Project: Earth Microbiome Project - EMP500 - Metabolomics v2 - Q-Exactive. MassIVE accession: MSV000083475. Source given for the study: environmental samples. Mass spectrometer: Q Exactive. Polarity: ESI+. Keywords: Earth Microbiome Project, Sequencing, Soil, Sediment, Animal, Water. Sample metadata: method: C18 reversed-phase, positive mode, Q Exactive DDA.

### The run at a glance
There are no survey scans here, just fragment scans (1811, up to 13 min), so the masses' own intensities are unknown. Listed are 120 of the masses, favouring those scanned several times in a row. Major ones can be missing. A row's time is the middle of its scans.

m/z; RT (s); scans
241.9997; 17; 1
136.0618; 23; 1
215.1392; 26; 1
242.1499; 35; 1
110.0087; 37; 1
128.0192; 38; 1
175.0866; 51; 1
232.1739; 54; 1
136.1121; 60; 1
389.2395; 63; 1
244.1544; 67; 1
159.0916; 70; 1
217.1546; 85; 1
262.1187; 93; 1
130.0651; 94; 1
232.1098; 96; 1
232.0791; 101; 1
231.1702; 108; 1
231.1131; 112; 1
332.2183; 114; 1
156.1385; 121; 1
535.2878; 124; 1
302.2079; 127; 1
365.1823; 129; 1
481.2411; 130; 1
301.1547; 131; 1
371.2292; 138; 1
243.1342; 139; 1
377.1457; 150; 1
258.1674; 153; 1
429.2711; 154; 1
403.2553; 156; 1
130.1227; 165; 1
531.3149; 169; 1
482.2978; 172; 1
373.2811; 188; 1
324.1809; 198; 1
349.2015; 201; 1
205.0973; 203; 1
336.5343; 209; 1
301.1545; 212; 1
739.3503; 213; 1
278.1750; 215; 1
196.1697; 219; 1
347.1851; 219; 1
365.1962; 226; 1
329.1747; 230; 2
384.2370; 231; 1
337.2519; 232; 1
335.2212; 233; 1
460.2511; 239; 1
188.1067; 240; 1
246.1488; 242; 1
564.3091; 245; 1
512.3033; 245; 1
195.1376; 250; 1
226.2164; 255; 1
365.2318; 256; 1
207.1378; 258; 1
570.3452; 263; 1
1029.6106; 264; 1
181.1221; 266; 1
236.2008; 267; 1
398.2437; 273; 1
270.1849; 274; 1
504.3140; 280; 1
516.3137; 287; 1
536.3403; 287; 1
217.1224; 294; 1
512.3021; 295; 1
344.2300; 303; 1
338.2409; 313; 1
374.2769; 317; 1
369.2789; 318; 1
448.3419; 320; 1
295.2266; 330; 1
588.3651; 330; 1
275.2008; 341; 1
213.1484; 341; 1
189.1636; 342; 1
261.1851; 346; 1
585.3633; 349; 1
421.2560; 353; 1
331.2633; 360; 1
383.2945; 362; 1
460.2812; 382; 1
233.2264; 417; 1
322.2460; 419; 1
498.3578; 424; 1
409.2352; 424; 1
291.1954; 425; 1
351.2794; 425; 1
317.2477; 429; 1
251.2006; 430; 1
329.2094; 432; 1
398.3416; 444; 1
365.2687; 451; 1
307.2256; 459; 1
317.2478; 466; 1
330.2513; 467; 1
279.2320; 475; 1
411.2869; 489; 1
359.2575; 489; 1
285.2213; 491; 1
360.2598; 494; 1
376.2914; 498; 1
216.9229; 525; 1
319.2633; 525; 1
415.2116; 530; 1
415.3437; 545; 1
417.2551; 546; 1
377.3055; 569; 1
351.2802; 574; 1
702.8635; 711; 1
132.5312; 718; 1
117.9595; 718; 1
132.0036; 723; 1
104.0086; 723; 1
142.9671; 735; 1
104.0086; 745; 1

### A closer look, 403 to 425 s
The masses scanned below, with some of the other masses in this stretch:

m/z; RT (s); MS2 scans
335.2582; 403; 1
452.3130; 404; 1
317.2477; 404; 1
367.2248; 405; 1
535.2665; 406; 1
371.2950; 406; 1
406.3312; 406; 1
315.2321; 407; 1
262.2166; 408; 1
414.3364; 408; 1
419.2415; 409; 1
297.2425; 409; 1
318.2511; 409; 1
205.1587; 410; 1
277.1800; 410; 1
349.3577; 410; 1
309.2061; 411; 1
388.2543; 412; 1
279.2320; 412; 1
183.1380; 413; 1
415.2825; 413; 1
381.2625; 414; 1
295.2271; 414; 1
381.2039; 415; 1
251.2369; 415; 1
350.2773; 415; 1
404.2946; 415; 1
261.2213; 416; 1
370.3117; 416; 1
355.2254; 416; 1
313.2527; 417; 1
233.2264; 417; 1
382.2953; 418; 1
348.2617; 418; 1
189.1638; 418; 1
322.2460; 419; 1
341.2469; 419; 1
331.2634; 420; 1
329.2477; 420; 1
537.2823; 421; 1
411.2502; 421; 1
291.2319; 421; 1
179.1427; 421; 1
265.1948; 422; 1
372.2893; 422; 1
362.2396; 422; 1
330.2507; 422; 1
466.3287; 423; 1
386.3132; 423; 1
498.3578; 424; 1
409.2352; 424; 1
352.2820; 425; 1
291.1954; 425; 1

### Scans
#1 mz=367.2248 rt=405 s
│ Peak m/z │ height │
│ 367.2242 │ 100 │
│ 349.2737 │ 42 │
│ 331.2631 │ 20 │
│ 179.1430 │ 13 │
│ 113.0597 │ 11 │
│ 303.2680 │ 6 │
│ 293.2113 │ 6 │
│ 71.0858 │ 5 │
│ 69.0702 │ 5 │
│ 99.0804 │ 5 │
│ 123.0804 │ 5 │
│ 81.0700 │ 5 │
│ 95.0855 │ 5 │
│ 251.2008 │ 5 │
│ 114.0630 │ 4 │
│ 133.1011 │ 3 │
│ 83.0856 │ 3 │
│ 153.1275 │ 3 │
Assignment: Ion formula probably C22H32NaO3+. This ion alone may not settle the call.

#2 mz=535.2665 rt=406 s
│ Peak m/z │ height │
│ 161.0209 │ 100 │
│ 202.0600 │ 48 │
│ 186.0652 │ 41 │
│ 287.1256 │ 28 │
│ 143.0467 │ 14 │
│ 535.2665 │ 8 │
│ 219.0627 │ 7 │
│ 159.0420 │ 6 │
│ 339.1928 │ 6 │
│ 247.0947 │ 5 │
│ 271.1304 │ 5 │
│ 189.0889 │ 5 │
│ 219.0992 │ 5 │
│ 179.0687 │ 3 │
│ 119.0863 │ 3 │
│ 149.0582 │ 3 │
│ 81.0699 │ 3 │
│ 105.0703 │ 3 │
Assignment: Ion formula probably C30H40NaO7+.
Assigned peaks: 535.2665: C30H40NaO7+ (precursor); 339.1928: C20H28NaO3+; 287.1256: C15H20NaO4+; 271.1304: C15H20NaO3+; 247.0947: C12H16NaO4+; 219.0992: C11H16NaO3+; 219.0627: C10H12NaO4+; 202.0600: C10H11NaO3+•; 189.0889: C10H14NaO2+; 186.0652: C10H11NaO2+•; 161.0209: C7H6NaO3+; 159.0420: C8H8NaO2+; 143.0467: C8H8NaO+

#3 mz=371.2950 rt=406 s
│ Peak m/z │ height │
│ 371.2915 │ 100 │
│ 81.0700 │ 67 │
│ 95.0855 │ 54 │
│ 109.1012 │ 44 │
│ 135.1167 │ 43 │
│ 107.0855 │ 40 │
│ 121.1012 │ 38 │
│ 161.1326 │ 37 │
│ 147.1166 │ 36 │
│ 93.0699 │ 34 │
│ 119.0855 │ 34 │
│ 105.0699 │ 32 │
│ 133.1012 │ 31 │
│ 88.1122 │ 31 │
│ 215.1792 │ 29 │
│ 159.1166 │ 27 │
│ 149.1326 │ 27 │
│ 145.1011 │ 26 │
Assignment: Fragments with one fitting formula: 161.1326 C12H17+, 159.1166 C12H15+, 149.1326 C11H17+, 147.1166 C11H15+, 135.1167 C10H15+, 121.1012 C9H13+, 119.0855 C9H11+, 109.1012 C8H13+, 107.0855 C8H11+, 105.0699 C8H9+, 95.0855 C7H11+, 93.0699 C7H9+, 88.1122 C5H14N+, 81.0700 C6H9+.

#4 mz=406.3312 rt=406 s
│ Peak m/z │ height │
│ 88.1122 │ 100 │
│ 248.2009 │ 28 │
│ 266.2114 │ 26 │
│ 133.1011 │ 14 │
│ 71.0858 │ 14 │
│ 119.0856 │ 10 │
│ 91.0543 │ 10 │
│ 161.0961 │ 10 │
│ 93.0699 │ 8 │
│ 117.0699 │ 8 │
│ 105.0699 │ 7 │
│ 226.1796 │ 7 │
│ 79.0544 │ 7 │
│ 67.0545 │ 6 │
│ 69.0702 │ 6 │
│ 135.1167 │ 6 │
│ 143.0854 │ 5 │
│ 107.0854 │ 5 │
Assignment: The ion is C25H44NO3+.
Assigned peaks: 266.2114: C16H28NO2+; 248.2009: C16H26NO+; 226.1796: C13H24NO2+; 161.0961: C11H13O+; 143.0854: C11H11+; 135.1167: C10H15+; 119.0856: C9H11+; 117.0699: C9H9+; 107.0854: C8H11+; 105.0699: C8H9+; 93.0699: C7H9+; 91.0543: C7H7+; 88.1122: C5H14N+; 79.0544: C6H7+; 71.0858: C5H11+; 69.0702: C5H9+; 67.0545: C5H7+

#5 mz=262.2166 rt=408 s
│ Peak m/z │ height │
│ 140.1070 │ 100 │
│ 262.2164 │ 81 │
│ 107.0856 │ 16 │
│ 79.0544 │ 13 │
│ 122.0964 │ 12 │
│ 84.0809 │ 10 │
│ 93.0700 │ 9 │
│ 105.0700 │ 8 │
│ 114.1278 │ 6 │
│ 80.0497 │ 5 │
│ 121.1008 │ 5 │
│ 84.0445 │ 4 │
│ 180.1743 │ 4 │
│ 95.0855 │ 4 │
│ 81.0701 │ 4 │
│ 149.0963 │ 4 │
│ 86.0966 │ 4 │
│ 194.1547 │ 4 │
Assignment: Ion formula probably C17H28NO+.
Assigned peaks: 262.2164: C17H28NO+ (precursor); 140.1070: C8H14NO+; 122.0964: C8H12N+; 121.1008: C9H13+; 114.1278: C7H16N+; 107.0856: C8H11+; 105.0700: C8H9+; 93.0700: C7H9+; 84.0809: C5H10N+; 80.0497: C5H6N+; 79.0544: C6H7+

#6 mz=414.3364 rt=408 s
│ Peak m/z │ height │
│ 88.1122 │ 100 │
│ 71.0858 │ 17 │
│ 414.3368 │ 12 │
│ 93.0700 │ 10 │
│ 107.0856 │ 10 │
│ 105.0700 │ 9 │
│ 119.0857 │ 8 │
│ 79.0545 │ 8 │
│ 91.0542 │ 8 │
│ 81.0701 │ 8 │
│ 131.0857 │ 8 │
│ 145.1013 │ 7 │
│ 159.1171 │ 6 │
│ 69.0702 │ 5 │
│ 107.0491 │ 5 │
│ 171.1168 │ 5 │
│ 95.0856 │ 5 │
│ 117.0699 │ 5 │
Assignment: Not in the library, but it fragments like *NCCCCC with * = one 20:5 acyl chain offset by +42.0106 = +C2H2O. Formula C27H43NO2, [M+H]+. The link is tentative.
Assigned peaks: 414.3368: C27H44NO2+ (precursor); 171.1168: C13H15+; 159.1171: C12H15+; 119.0857: C9H11+; 117.0699: C9H9+; 107.0856: C8H11+; 107.0491: C7H7O+; 105.0700: C8H9+; 95.0856: C7H11+; 93.0700: C7H9+; 91.0542: C7H7+; 88.1122: C5H14N+; 81.0701: C6H9+; 79.0545: C6H7+; 71.0858: C5H11+; 69.0702: C5H9+

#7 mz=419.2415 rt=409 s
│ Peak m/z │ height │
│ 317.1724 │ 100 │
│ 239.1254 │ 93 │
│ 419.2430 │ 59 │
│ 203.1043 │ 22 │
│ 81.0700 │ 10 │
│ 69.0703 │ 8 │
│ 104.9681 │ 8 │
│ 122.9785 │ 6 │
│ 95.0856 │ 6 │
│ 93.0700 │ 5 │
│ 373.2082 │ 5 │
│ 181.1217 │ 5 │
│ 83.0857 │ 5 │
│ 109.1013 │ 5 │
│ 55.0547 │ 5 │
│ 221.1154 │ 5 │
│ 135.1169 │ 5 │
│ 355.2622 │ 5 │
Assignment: Fragments with one fitting formula: 95.0856 C7H11+, 93.0700 C7H9+, 81.0700 C6H9+, 69.0703 C5H9+.

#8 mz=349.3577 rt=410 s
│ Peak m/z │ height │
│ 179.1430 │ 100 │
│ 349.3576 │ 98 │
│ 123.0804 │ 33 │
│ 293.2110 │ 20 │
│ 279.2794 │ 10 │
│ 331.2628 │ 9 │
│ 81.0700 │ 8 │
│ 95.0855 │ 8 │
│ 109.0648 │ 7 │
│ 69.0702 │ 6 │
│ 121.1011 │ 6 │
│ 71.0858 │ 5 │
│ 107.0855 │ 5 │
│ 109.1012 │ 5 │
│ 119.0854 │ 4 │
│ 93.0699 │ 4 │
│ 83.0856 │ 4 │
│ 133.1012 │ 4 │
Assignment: Fragments with one fitting formula: 123.0804 C8H11O+, 121.1011 C9H13+, 109.0648 C7H9O+, 107.0855 C8H11+, 95.0855 C7H11+, 81.0700 C6H9+, 71.0858 C5H11+, 69.0702 C5H9+.

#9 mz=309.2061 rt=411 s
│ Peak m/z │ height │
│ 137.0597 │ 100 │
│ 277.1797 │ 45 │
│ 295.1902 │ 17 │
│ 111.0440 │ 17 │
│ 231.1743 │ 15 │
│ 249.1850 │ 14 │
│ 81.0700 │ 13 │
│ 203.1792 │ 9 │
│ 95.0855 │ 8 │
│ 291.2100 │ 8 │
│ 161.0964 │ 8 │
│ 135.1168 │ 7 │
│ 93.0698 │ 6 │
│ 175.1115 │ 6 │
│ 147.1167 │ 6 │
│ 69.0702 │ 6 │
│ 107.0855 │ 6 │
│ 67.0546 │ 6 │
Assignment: C18H29O4+; most likely C18H28O4 as [M+H]+. No structure assigned.
Assigned peaks: 295.1902: C17H27O4+ loss of CH2; 277.1797: C17H25O3+ loss of CH4O; 249.1850: C16H25O2+ loss of C2H4O2; 231.1743: C16H23O+ loss of C2H6O3; 203.1792: C15H23+; 175.1115: C12H15O+; 161.0964: C11H13O+; 147.1167: C11H15+; 137.0597: C8H9O2+; 135.1168: C10H15+; 111.0440: C6H7O2+; 107.0855: C8H11+; 95.0855: C7H11+; 93.0698: C7H9+; 81.0700: C6H9+; 69.0702: C5H9+; 67.0546: C5H7+

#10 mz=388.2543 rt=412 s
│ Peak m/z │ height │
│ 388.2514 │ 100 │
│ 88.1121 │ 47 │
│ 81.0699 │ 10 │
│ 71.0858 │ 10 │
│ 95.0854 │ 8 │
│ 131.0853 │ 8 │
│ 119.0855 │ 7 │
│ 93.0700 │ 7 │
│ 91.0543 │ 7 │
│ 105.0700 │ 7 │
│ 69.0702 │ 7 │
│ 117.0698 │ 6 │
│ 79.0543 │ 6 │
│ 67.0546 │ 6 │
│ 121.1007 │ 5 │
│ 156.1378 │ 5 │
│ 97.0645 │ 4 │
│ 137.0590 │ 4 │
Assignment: Fragments with one fitting formula: 156.1378 C9H18NO+, 121.1007 C9H13+, 119.0855 C9H11+, 117.0698 C9H9+, 105.0700 C8H9+, 97.0645 C6H9O+, 95.0854 C7H11+, 93.0700 C7H9+, 91.0543 C7H7+, 88.1121 C5H14N+, 81.0699 C6H9+, 79.0543 C6H7+, 71.0858 C5H11+, 69.0702 C5H9+, 67.0546 C5H7+.

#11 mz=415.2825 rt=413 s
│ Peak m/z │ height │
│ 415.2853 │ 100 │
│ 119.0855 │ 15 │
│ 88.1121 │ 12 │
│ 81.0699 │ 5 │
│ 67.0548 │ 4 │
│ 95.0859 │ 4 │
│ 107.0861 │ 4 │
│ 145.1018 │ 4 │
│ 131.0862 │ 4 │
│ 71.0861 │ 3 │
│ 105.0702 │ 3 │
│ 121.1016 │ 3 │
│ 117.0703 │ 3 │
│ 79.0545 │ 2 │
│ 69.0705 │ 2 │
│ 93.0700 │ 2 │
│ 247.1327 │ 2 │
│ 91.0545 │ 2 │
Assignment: Fragments with one fitting formula: 121.1016 C9H13+, 119.0855 C9H11+, 117.0703 C9H9+, 105.0702 C8H9+, 95.0859 C7H11+, 93.0700 C7H9+, 91.0545 C7H7+, 88.1121 C5H14N+, 81.0699 C6H9+, 79.0545 C6H7+, 71.0861 C5H11+.

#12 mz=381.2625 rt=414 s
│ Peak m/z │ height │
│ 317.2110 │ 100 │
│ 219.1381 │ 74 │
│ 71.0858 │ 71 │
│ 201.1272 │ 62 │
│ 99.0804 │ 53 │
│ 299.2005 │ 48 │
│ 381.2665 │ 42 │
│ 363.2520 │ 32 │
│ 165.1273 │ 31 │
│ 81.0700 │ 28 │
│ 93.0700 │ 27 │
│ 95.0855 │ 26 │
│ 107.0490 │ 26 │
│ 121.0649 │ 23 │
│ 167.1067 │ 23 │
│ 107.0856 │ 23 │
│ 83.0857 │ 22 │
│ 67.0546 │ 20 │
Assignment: Ion formula probably C22H37O5+.
Assigned peaks: 381.2665: C22H37O5+ (precursor); 363.2520: C22H35O4+ loss of H2O; 317.2110: C20H29O3+; 299.2005: C20H27O2+; 219.1381: C14H19O2+; 201.1272: C14H17O+; 167.1067: C10H15O2+; 165.1273: C11H17O+; 121.0649: C8H9O+; 107.0856: C8H11+; 107.0490: C7H7O+; 99.0804: C6H11O+; 95.0855: C7H11+; 93.0700: C7H9+; 83.0857: C6H11+; 81.0700: C6H9+; 71.0858: C5H11+; 67.0546: C5H7+

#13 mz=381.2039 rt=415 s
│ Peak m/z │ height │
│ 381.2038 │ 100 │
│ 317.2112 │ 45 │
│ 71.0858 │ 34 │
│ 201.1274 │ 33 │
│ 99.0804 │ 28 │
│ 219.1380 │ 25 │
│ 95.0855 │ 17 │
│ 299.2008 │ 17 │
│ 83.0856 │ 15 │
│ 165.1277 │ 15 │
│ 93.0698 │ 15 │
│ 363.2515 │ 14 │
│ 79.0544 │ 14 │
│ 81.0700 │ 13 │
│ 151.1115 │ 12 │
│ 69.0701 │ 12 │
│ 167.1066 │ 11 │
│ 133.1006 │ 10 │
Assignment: Ion formula probably C22H30NaO4+.
Assigned peaks: 381.2038: C22H30NaO4+ (precursor); 317.2112: C20H29O3+ loss of C2HNaO; 299.2008: C20H27O2+ loss of C2H3NaO2; 219.1380: C14H19O2+; 201.1274: C14H17O+; 167.1066: C10H15O2+; 165.1277: C11H17O+; 151.1115: C10H15O+; 99.0804: C6H11O+; 95.0855: C7H11+; 93.0698: C7H9+; 83.0856: C6H11+; 81.0700: C6H9+; 79.0544: C6H7+; 71.0858: C5H11+; 69.0701: C5H9+

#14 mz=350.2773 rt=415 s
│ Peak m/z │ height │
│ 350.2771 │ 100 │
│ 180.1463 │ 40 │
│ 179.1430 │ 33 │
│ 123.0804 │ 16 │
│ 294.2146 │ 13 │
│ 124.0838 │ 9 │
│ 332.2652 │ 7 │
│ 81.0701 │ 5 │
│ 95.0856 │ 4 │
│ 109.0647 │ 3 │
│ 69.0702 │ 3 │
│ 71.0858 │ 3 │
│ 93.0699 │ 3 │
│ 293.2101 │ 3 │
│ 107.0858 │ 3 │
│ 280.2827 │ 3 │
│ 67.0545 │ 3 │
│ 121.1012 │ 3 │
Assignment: The ion is C22H37O3+. The selected precursor is its M+1 isotope peak.

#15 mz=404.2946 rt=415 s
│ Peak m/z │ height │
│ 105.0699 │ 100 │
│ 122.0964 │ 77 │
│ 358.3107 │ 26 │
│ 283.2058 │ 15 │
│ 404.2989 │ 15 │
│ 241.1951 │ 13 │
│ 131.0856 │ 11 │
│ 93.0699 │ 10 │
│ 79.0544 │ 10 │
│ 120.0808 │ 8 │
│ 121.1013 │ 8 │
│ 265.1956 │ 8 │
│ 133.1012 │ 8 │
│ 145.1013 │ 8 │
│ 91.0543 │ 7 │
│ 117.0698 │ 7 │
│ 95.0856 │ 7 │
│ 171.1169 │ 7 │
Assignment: Ion formula probably C28H38NO+. This ion alone may not settle the call.
Assigned peaks: 404.2989: C28H38NO+ (precursor); 283.2058: C20H27O+; 265.1956: C20H25+; 241.1951: C18H25+; 171.1169: C13H15+; 122.0964: C8H12N+; 121.1013: C9H13+; 120.0808: C8H10N+; 117.0698: C9H9+; 105.0699: C8H9+; 95.0856: C7H11+; 93.0699: C7H9+; 91.0543: C7H7+; 79.0544: C6H7+

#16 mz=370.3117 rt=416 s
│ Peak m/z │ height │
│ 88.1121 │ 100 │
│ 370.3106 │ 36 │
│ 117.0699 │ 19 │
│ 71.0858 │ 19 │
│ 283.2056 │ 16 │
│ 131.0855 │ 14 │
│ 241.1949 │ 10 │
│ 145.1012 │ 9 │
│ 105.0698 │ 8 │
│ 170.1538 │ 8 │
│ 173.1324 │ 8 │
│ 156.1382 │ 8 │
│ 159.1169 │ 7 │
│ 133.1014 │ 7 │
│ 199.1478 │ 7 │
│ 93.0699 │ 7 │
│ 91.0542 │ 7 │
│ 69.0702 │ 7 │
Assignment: Candidate ion formulas, none certain: C25H40NO+ 0.60. If right, neutral C25H39NO, [M+H]+. If C25H40NO+: peaks explained: 283.2056 C20H27O+, 241.1949 C18H25+, 199.1478 C15H19+, 173.1324 C13H17+, 170.1538 C10H20NO+, 159.1169 C12H15+, 156.1382 C9H18NO+, 117.0699 C9H9+, 105.0698 C8H9+, 93.0699 C7H9+, 91.0542 C7H7+, 88.1121 C5H14N+, 71.0858 C5H11+, 69.0702 C5H9+.

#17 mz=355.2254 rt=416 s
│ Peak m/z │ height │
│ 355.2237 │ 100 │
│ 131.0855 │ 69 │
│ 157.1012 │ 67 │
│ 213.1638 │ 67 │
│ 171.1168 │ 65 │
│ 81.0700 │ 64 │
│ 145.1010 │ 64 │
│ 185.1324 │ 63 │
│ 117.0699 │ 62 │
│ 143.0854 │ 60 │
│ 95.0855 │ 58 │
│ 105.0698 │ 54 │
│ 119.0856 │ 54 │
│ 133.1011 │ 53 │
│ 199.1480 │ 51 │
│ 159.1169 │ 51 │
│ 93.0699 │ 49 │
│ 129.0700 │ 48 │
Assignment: Ion formula probably C21H32NaO3+.
Assigned peaks: 355.2237: C21H32NaO3+ (precursor); 213.1638: C16H21+; 199.1480: C15H19+; 185.1324: C14H17+; 171.1168: C13H15+; 159.1169: C12H15+; 157.1012: C12H13+; 143.0854: C11H11+; 129.0700: C10H9+; 119.0856: C9H11+; 117.0699: C9H9+; 105.0698: C8H9+; 95.0855: C7H11+; 93.0699: C7H9+; 81.0700: C6H9+

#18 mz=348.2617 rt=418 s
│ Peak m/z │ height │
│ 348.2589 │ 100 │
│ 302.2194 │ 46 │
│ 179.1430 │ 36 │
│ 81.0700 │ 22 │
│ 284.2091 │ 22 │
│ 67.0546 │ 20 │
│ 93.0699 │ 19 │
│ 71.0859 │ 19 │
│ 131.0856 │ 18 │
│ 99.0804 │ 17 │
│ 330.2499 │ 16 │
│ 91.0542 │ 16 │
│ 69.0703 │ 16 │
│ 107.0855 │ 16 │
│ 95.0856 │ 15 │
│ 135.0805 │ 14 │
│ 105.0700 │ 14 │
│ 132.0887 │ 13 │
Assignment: The ion is C22H35O3+. The selected precursor is its M+1 isotope peak.

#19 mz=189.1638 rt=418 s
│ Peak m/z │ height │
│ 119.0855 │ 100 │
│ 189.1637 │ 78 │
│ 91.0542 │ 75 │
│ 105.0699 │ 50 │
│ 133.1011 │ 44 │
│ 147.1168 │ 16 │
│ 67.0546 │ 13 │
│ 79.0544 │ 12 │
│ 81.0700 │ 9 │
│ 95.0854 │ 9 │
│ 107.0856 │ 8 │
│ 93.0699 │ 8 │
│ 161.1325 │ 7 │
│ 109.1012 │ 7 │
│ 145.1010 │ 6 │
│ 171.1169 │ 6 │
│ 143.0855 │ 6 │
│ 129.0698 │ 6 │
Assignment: The ion is C14H21+.
Assigned peaks: 189.1637: C14H21+ (precursor); 161.1325: C12H17+ loss of C2H4; 147.1168: C11H15+ loss of C3H6; 119.0855: C9H11+ loss of C5H10; 109.1012: C8H13+ loss of C6H8; 107.0856: C8H11+ loss of C6H10; 105.0699: C8H9+ loss of C6H12; 95.0854: C7H11+ loss of C7H10; 93.0699: C7H9+ loss of C7H12; 91.0542: C7H7+ loss of C7H14; 81.0700: C6H9+; 79.0544: C6H7+; 67.0546: C5H7+
Possible structures for C14H22O [M+H-H2O]+ (probability): C=CC=CC=CC=CC(O)CCCCC (in silico) 0.05; other 0.95

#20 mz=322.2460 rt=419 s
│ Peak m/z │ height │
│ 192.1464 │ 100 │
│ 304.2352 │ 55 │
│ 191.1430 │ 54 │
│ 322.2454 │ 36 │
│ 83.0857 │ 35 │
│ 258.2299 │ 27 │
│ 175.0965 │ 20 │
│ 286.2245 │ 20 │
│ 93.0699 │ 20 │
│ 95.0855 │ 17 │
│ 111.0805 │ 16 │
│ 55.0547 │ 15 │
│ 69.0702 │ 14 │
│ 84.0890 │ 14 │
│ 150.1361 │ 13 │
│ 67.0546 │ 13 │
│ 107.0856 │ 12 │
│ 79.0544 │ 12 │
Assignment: Ion formula probably C20H33O3+. The selected precursor is its M+1 isotope peak.

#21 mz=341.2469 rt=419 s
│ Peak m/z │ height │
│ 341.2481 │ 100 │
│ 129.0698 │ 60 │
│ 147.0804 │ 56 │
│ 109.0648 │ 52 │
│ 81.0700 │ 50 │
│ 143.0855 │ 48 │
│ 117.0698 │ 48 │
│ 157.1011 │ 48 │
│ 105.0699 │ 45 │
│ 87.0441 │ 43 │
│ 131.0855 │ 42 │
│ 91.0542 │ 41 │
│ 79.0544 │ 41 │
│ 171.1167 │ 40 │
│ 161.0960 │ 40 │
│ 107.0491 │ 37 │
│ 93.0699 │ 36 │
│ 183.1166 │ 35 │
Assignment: The ion is C23H33O2+. This scan alone may not settle the call.
Assigned peaks: 341.2481: C23H33O2+ (precursor); 183.1166: C14H15+; 171.1167: C13H15+; 161.0960: C11H13O+; 157.1011: C12H13+; 147.0804: C10H11O+; 143.0855: C11H11+; 129.0698: C10H9+; 117.0698: C9H9+; 109.0648: C7H9O+; 107.0491: C7H7O+; 105.0699: C8H9+; 93.0699: C7H9+; 91.0542: C7H7+; 87.0441: C4H7O2+; 81.0700: C6H9+; 79.0544: C6H7+

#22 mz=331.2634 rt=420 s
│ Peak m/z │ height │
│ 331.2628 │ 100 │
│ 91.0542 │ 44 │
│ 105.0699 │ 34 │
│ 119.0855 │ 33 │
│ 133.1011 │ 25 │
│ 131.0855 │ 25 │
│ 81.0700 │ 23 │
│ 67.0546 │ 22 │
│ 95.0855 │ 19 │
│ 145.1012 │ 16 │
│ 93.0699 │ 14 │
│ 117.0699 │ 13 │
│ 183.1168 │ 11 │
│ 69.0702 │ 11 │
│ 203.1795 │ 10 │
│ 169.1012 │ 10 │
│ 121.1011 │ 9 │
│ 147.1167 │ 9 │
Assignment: The ion is C22H35O2+. Class: Fatty Acyls.
Assigned peaks: 331.2628: C22H35O2+ (precursor); 203.1795: C15H23+; 169.1012: C13H13+; 147.1167: C11H15+; 121.1011: C9H13+; 119.0855: C9H11+; 117.0699: C9H9+; 105.0699: C8H9+; 95.0855: C7H11+; 93.0699: C7H9+; 91.0542: C7H7+; 81.0700: C6H9+; 69.0702: C5H9+; 67.0546: C5H7+

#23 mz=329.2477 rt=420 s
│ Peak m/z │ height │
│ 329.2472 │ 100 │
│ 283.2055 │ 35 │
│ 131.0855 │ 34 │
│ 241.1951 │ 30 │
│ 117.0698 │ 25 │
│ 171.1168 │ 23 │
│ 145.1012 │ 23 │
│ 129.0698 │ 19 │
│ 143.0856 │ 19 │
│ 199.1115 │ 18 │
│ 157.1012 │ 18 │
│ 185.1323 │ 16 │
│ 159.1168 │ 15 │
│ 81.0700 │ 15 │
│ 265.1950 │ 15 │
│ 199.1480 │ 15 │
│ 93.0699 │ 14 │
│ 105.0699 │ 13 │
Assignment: Likely the lipid FA 22:5;O (C22H34O3, [M+H-H2O]+).
Assigned peaks: 329.2472: C22H33O2+ (precursor); 283.2055: C20H27O+ loss of C2H6O; 265.1950: C20H25+; 241.1951: C18H25+ loss of C4H8O2; 199.1480: C15H19+; 199.1115: C14H15O+; 185.1323: C14H17+; 171.1168: C13H15+; 159.1168: C12H15+; 157.1012: C12H13+; 143.0856: C11H11+; 129.0698: C10H9+; 117.0698: C9H9+; 105.0699: C8H9+; 93.0699: C7H9+; 81.0700: C6H9+

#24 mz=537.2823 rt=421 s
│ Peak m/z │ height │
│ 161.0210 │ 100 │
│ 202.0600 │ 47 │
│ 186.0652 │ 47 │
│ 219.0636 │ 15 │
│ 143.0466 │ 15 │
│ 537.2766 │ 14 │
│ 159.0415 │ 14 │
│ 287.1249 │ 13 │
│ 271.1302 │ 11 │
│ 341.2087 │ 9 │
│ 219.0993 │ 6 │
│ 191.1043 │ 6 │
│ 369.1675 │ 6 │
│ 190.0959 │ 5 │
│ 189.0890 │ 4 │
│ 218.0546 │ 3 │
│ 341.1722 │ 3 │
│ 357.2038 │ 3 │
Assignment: Ion formula probably C30H42NaO7+.
Assigned peaks: 537.2766: C30H42NaO7+ (precursor); 369.1675: C20H26NaO5+; 341.2087: C20H30NaO3+; 287.1249: C15H20NaO4+; 271.1302: C15H20NaO3+; 219.0993: C11H16NaO3+; 219.0636: C10H12NaO4+; 202.0600: C10H11NaO3+•; 191.1043: C10H16NaO2+; 189.0890: C10H14NaO2+; 186.0652: C10H11NaO2+•; 161.0210: C7H6NaO3+; 159.0415: C8H8NaO2+; 143.0466: C8H8NaO+

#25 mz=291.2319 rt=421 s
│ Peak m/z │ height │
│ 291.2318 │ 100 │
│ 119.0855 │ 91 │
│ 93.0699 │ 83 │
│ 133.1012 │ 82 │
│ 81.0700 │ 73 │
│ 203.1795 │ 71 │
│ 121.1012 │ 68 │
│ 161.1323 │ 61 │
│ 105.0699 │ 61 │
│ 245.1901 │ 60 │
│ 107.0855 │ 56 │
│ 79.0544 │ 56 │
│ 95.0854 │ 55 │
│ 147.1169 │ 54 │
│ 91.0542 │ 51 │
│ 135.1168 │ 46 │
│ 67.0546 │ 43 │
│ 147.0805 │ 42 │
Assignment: The ion is C19H31O2+. Class: Fatty Acyls.
Assigned peaks: 291.2318: C19H31O2+ (precursor); 245.1901: C17H25O+ loss of C2H6O; 203.1795: C15H23+ loss of C4H8O2; 161.1323: C12H17+; 147.1169: C11H15+; 147.0805: C10H11O+; 135.1168: C10H15+; 121.1012: C9H13+; 119.0855: C9H11+; 107.0855: C8H11+; 105.0699: C8H9+; 95.0854: C7H11+; 93.0699: C7H9+; 91.0542: C7H7+; 81.0700: C6H9+; 79.0544: C6H7+; 67.0546: C5H7+

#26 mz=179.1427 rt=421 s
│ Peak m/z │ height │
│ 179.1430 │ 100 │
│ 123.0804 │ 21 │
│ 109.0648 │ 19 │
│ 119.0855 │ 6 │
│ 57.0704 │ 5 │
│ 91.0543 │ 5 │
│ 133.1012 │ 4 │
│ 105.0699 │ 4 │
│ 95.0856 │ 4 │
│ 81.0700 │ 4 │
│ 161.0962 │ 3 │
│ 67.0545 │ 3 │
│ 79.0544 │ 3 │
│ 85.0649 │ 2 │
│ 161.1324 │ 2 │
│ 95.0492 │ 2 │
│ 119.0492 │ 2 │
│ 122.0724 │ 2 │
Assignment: The ion is C12H19O+.
Assigned peaks: 179.1430: C12H19O+ (precursor); 161.1324: C12H17+ loss of H2O; 123.0804: C8H11O+ loss of C4H8; 119.0855: C9H11+ loss of C3H8O; 109.0648: C7H9O+ loss of C5H10; 105.0699: C8H9+ loss of C4H10O; 95.0856: C7H11+ loss of C5H8O; 95.0492: C6H7O+ loss of C6H12; 91.0543: C7H7+ loss of C5H12O; 85.0649: C5H9O+ loss of C7H10; 81.0700: C6H9+ loss of C6H10O; 79.0544: C6H7+; 67.0545: C5H7+; 57.0704: C4H9+

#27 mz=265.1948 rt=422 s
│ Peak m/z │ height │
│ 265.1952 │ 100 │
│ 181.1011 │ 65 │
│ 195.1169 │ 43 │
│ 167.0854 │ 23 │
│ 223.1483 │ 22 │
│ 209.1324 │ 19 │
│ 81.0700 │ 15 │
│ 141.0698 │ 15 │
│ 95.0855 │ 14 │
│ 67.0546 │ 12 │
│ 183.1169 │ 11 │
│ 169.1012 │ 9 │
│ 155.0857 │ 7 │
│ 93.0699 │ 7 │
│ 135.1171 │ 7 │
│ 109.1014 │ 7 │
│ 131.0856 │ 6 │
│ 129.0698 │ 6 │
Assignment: The ion is C20H25+.
Assigned peaks: 265.1952: C20H25+ (precursor); 223.1483: C17H19+ loss of C3H6; 209.1324: C16H17+ loss of C4H8; 195.1169: C15H15+ loss of C5H10; 183.1169: C14H15+ loss of C6H10; 181.1011: C14H13+ loss of C6H12; 169.1012: C13H13+ loss of C7H12; 167.0854: C13H11+ loss of C7H14; 155.0857: C12H11+; 141.0698: C11H9+; 135.1171: C10H15+; 129.0698: C10H9+; 109.1014: C8H13+; 95.0855: C7H11+; 93.0699: C7H9+; 81.0700: C6H9+; 67.0546: C5H7+

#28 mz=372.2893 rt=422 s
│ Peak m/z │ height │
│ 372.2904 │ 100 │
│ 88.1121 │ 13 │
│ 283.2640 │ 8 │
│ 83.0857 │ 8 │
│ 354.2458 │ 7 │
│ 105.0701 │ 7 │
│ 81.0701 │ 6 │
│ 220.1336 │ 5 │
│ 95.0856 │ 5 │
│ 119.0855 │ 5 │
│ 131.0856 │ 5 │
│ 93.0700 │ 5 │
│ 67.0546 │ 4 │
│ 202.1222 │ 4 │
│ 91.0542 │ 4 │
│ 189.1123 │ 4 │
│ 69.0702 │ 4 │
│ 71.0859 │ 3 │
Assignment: Ion formula probably C24H38NO2+.
Assigned peaks: 372.2904: C24H38NO2+ (precursor); 283.2640: C18H35O2+ loss of C6H3N; 220.1336: C13H18NO2+; 202.1222: C13H16NO+; 119.0855: C9H11+; 105.0701: C8H9+; 95.0856: C7H11+; 93.0700: C7H9+; 91.0542: C7H7+; 88.1121: C5H14N+; 83.0857: C6H11+; 81.0701: C6H9+; 71.0859: C5H11+; 69.0702: C5H9+; 67.0546: C5H7+

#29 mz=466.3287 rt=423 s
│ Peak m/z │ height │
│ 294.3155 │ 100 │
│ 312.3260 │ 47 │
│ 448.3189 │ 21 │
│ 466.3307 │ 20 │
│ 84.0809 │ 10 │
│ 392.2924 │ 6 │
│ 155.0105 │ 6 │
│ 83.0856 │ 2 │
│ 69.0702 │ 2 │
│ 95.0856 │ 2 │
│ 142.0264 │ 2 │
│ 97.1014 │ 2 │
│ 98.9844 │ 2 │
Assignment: C23H49NO6P+; most likely C23H48NO6P as [M+H]+. No structure assigned. Class: Glycerophospholipids.
Assigned peaks: 466.3307: C23H49NO6P+ (precursor); 448.3189: C23H47NO5P+ loss of H2O; 392.2924: C20H43NO4P+ loss of C3H6O2; 312.3260: C20H42NO+; 294.3155: C20H40N+; 155.0105: C3H8O5P+; 84.0809: C5H10N+

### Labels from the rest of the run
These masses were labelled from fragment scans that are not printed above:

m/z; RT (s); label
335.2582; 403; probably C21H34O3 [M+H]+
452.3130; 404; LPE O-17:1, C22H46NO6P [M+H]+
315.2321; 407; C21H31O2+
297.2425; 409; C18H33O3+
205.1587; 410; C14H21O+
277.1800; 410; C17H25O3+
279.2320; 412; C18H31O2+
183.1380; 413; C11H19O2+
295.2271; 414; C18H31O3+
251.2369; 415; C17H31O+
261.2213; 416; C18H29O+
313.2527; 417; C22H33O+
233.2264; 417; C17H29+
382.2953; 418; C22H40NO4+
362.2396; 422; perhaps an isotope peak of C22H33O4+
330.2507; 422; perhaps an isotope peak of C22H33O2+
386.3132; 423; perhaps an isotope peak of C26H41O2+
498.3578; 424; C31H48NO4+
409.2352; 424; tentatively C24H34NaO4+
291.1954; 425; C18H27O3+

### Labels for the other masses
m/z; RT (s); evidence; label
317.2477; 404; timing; probably [M+H-H2O]+ of the molecule that gives 335.2582 (C21H34O3)
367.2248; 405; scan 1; tentatively C22H32NaO3+
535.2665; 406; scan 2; tentatively C30H40NaO7+
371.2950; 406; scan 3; unknown
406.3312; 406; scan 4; C25H44NO3+
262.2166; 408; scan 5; tentatively C17H28NO+
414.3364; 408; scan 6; probably C27H43NO2 [M+H]+
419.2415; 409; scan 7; unknown
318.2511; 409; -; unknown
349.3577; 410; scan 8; unknown
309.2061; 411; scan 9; probably C18H28O4 [M+H]+
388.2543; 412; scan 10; unknown
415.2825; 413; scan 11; unknown
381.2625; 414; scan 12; tentatively C22H37O5+
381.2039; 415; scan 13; tentatively C22H30NaO4+
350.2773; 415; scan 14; perhaps an isotope peak of C22H37O3+
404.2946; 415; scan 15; tentatively C28H38NO+
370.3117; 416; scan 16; unknown
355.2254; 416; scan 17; tentatively C21H32NaO3+
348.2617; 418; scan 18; perhaps an isotope peak of C22H35O3+
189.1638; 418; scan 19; C14H21+
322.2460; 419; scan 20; perhaps an isotope peak of C20H33O3+
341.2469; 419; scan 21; probably C23H33O2+
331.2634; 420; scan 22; C22H35O2+
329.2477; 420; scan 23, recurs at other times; likely FA 22:5;O, C22H34O3 [M+H-H2O]+ (perhaps background, or a peak's tail)
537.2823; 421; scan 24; tentatively C30H42NaO7+
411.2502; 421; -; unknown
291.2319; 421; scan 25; C19H31O2+
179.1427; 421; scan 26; C12H19O+
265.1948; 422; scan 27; C20H25+
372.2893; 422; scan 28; tentatively C24H38NO2+
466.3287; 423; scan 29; probably C23H48NO6P [M+H]+
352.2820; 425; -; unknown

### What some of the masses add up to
- At 403 s, 2 masses probably come from one molecule, C21H34O3: 335.2582 [M+H]+ and 317.2477 [M+H-H2O]+.